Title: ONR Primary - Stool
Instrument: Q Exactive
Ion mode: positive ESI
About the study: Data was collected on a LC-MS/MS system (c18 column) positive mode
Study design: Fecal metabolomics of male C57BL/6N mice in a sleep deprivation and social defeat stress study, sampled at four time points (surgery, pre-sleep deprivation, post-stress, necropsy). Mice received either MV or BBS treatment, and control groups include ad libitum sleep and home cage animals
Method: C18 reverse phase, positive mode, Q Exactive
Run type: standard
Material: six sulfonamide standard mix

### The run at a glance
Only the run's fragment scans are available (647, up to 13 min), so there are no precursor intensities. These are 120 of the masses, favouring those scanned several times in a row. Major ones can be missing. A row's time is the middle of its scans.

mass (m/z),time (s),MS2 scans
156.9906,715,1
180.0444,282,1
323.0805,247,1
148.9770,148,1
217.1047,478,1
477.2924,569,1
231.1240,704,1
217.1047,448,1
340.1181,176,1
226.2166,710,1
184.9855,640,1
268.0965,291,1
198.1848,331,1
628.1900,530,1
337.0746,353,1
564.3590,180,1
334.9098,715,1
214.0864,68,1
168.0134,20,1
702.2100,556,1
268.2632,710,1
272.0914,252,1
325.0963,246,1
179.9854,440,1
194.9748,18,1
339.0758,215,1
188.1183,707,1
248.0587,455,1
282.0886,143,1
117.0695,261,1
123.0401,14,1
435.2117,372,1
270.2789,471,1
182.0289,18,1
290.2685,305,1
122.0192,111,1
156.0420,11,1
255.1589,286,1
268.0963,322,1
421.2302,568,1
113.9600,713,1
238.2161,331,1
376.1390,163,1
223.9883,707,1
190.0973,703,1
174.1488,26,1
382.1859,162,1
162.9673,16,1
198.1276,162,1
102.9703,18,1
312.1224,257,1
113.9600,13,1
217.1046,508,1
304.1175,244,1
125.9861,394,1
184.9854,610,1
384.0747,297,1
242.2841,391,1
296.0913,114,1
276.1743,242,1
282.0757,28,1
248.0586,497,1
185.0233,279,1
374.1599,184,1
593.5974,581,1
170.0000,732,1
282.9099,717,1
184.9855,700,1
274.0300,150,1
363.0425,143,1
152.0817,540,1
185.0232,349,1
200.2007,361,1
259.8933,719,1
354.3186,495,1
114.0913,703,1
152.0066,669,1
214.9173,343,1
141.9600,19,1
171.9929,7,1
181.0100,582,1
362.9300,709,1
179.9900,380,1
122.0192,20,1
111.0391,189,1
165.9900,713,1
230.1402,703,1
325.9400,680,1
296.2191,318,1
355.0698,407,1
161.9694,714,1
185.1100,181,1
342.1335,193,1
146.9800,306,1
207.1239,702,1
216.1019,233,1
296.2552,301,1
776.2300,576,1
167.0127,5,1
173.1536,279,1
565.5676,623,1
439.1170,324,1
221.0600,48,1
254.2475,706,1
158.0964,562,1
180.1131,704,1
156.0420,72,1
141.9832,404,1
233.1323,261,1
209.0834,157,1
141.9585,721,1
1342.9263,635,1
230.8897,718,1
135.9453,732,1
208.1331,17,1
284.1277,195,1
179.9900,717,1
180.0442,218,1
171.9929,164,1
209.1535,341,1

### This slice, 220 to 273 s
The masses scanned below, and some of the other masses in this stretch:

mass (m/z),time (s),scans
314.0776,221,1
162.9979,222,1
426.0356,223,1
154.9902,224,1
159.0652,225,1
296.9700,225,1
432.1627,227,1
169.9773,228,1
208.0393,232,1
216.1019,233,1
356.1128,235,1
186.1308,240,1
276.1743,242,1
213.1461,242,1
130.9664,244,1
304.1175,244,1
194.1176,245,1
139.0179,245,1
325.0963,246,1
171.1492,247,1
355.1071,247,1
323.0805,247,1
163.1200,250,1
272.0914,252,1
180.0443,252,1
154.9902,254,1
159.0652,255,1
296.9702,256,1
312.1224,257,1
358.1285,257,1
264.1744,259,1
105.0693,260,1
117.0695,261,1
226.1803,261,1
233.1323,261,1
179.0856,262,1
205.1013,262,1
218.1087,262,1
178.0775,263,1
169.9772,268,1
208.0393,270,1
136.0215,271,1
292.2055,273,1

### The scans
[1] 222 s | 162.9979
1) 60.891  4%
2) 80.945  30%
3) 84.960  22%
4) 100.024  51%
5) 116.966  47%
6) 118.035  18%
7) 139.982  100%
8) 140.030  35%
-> Reads as inorganic or metal-containing ion.

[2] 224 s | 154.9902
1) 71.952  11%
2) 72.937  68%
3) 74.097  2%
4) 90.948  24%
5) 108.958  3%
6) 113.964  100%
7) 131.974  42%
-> Reads as inorganic or metal-containing ion.

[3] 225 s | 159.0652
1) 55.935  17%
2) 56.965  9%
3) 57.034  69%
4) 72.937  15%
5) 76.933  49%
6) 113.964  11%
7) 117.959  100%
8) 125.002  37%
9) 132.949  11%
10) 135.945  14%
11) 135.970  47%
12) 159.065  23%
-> Best ion formula, uncertain: C7H11O4+. A better scan would help confirm this.

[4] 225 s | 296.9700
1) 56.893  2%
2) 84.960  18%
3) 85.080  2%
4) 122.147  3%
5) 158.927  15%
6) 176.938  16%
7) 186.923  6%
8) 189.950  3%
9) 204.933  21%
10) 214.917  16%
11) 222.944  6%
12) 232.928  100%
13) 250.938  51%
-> Reads as inorganic or metal-containing ion.

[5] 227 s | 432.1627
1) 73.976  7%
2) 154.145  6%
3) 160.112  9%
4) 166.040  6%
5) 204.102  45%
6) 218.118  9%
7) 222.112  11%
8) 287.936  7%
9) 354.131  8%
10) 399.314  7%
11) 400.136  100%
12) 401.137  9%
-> Losses from the precursor: CH4O to 400.136. Ion C20H27NNaO8+, likely [M+Na]+ of C20H27NO8; structure open. This ion alone may not settle the call.

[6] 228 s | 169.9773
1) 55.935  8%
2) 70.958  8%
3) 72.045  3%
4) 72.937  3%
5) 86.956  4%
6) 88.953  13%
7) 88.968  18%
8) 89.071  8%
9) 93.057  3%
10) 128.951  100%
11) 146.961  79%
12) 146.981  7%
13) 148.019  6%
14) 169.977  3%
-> Reads as inorganic or metal-containing ion.

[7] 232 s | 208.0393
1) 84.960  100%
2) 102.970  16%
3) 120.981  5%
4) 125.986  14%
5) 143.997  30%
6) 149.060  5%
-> Likely calcium adduct ion: CaC7H10N3O2+.

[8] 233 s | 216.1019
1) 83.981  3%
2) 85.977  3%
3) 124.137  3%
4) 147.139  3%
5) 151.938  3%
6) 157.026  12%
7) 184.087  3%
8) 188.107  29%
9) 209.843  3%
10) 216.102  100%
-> Losses from the precursor: CO to 188.107. Best ion formula, uncertain: C13H14NO2+. A better scan would help confirm this.

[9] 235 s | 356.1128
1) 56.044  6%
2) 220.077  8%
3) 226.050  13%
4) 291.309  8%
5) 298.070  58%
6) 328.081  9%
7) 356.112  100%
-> Losses from the precursor: C2H4 to 328.081. Tentative formulas, best first: C19H18NO6+, score 0.67. If right, neutral C19H17NO6, [M+H]+. Assuming C19H18NO6+: peaks explained: 328.081 C17H14NO6+, 298.070 C16H12NO5+, 226.050 C13H8NO3+.

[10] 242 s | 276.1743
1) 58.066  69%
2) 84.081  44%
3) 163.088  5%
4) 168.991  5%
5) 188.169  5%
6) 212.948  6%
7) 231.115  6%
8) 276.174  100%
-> Assigned ions: 84.081 C5H10N+, 58.066 C3H8N+. Tentatively cyclobenzaprine, CN(C)CCC=C1c2ccccc2C=Cc2ccccc21 (C20H21N, [M+H]+).
Possible structures (probability): 0.54 cyclobenzaprine, CN(C)CCC=C1c2ccccc2C=Cc2ccccc21 as [M+H]+; 0.12 E-10-Hydroxyamitriptyline, CN(C)CCC=C1c2ccccc2CC(O)c2ccccc21 as [M+H-H2O]+; 0.34 something else

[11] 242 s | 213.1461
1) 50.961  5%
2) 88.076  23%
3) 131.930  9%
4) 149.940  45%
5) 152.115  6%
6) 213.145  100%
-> Reads as inorganic or metal-containing ion. A better scan would help confirm this.

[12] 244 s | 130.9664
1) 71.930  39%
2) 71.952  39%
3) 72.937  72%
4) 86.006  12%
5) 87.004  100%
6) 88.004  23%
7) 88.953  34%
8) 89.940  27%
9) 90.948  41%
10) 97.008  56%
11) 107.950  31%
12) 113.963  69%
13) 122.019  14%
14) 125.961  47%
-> Likely iron adduct ion: FeC2H5NO2+.

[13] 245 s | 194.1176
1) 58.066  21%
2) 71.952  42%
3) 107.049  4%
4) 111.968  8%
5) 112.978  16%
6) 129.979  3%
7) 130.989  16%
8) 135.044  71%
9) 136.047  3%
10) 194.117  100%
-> Losses from the precursor: C3H9N to 135.044. Fragment formulas: 135.044 C8H7O2+, 107.049 C7H7O+, 58.066 C3H8N+. Ion C11H16NO2+, likely [M]+ of C11H16NO2; structure open.
Possible structures for C11H16NO2 [M]+ (probability): 0.48 (4-carboxyphenyl)methyl-trimethylazanium, C[N+](C)(C)Cc1ccc(C(=O)O)cc1; 0.03 (3-carboxyphenyl)methyl-trimethylazanium, C[N+](C)(C)Cc1cccc(C(=O)O)c1; 0.49 something else

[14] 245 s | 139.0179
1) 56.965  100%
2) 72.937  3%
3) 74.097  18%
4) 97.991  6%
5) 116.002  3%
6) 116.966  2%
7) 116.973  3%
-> Reads as inorganic or metal-containing ion.

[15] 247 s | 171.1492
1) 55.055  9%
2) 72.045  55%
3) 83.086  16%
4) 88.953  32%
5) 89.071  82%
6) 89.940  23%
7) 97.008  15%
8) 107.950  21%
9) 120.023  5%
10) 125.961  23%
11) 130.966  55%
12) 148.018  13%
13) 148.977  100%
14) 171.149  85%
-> Assigned ions: 89.071 C3H9N2O+, 83.086 C6H11+, 72.045 C3H6NO+, 55.055 C4H7+. Best ion formula, uncertain: C9H19N2O+. Some main peaks are unassigned, so the spectrum may be mixed.

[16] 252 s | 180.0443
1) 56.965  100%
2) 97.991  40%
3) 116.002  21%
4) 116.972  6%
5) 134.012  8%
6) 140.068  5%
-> Likely calcium adduct ion: CaC6H10N3O+.

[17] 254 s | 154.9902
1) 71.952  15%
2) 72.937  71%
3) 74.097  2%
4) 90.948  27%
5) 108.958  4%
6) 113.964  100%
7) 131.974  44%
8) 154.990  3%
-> Reads as inorganic or metal-containing ion.

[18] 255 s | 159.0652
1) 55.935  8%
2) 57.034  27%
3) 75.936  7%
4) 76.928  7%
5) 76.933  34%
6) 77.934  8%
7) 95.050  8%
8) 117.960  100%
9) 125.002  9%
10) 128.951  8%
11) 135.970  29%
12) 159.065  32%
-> Reads as inorganic or metal-containing ion.

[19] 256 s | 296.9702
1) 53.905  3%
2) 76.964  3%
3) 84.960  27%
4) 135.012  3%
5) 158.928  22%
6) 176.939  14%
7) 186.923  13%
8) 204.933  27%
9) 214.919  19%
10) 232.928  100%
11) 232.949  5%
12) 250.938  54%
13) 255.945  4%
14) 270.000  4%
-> Reads as inorganic or metal-containing ion.

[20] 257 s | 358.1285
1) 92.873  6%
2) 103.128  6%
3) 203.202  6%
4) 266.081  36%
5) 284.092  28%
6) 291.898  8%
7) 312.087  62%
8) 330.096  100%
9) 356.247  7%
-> Losses from the precursor: C2H4 to 330.096, C2H6O to 312.087. Fragments: 330.096 C17H16NO6+, 312.087 C17H14NO5+, 284.092 C16H14NO4+, 266.081 C16H12NO3+. Ion C19H20NO6+, likely [M+H]+ of C19H19NO6; structure open.
Possible structures for C19H19NO6 [M+H]+ (probability): 0.10 CCOC(=O)c1cn2c(cc1=O)-c1cc3c(cc1CC2)OCC(O)CO3; 0.90 something else

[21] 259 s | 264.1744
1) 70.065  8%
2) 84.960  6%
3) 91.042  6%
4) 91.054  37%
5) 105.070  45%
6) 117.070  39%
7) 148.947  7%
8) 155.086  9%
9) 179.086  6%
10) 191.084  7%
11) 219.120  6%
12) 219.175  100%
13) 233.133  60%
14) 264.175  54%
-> Losses from the precursor: CH5N to 233.133. Peaks explained: 233.133 C18H17+, 105.070 C8H9+. Composition C19H22N+; not identified further. Class: Dibenzocycloheptenes.

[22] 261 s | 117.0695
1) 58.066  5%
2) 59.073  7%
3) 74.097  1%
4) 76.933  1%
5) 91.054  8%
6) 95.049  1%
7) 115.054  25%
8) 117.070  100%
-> Composition C9H9+; not identified further.

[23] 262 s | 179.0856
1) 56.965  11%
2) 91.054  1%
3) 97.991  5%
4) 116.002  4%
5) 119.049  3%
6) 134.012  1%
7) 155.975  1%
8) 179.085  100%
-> Best ion formula, uncertain: C14H11+. May be an in-source fragment.

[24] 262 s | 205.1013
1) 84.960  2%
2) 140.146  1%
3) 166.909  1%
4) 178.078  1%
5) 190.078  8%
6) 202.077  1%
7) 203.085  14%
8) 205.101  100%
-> Best ion formula, uncertain: C16H13+.

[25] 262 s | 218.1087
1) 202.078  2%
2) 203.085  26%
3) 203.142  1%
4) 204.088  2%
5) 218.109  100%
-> Tentative formulas, best first: C12H13FN3+, score 0.59. If right, neutral C12H12FN3, [M+H]+.

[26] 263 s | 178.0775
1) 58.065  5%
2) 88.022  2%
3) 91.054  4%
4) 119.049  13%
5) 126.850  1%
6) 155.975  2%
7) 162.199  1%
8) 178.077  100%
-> Unknown.

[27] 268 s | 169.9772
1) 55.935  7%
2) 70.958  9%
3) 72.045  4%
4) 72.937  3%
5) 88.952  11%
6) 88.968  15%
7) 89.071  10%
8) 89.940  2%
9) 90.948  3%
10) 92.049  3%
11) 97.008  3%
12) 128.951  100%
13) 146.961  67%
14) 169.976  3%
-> Reads as inorganic or metal-containing ion.

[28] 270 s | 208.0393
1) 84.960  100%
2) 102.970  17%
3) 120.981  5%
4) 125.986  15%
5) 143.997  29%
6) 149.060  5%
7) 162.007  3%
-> Likely calcium adduct ion: CaC7H10N3O2+.

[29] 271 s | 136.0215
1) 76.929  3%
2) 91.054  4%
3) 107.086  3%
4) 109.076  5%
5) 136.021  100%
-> Best ion formula, uncertain: C7H6NS+.

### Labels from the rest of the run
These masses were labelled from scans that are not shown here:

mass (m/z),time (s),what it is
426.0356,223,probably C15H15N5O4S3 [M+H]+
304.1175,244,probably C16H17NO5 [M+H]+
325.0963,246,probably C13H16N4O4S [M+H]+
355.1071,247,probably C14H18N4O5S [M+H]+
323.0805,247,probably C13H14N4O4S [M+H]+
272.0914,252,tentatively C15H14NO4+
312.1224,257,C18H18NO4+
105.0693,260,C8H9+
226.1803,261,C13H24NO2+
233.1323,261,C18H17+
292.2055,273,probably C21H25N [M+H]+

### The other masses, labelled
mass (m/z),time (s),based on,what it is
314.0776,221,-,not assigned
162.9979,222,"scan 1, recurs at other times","probably an inorganic or metal-containing ion (perhaps background, or a peak's tail)"
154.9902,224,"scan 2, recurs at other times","probably an inorganic or metal-containing ion (perhaps background, or a peak's tail)"
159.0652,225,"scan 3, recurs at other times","tentatively C7H11O4+ (perhaps background, or a peak's tail)"
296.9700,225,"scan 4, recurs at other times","probably an inorganic or metal-containing ion (perhaps background, or a peak's tail)"
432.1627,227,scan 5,probably C20H27NO8 [M+Na]+
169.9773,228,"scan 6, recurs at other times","probably an inorganic or metal-containing ion (perhaps background, or a peak's tail)"
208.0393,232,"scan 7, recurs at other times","probably a calcium adduct ion (perhaps background, or a peak's tail)"
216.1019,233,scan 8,tentatively C13H14NO2+
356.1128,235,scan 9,not assigned
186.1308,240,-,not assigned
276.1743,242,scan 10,"tentatively cyclobenzaprine, C20H21N [M+H]+"
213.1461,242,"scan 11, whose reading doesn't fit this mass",not assigned
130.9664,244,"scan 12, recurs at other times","probably an iron adduct ion (perhaps background, or a peak's tail)"
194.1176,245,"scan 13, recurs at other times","probably C11H16NO2 [M]+ (perhaps background, or a peak's tail)"
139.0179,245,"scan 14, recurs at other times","probably an inorganic or metal-containing ion (perhaps background, or a peak's tail)"
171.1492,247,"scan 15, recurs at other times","tentatively C9H19N2O+ (the spectrum may be mixed) (perhaps background, or a peak's tail)"
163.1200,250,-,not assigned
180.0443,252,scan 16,probably a calcium adduct ion
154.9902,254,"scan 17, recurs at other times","probably an inorganic or metal-containing ion (perhaps background, or a peak's tail)"
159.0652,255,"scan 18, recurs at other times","probably an inorganic or metal-containing ion (perhaps background, or a peak's tail)"
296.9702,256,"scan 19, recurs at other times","probably an inorganic or metal-containing ion (perhaps background, or a peak's tail)"
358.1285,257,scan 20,probably C19H19NO6 [M+H]+
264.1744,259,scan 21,C19H22N+
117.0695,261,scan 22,probably C9H9+
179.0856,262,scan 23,tentatively C14H11+
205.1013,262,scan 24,tentatively C16H13+
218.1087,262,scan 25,not assigned
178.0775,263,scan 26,not assigned
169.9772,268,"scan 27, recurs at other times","probably an inorganic or metal-containing ion (perhaps background, or a peak's tail)"
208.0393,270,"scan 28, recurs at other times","probably a calcium adduct ion (perhaps background, or a peak's tail)"
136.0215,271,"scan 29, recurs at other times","tentatively C7H6NS+ (perhaps background, or a peak's tail)"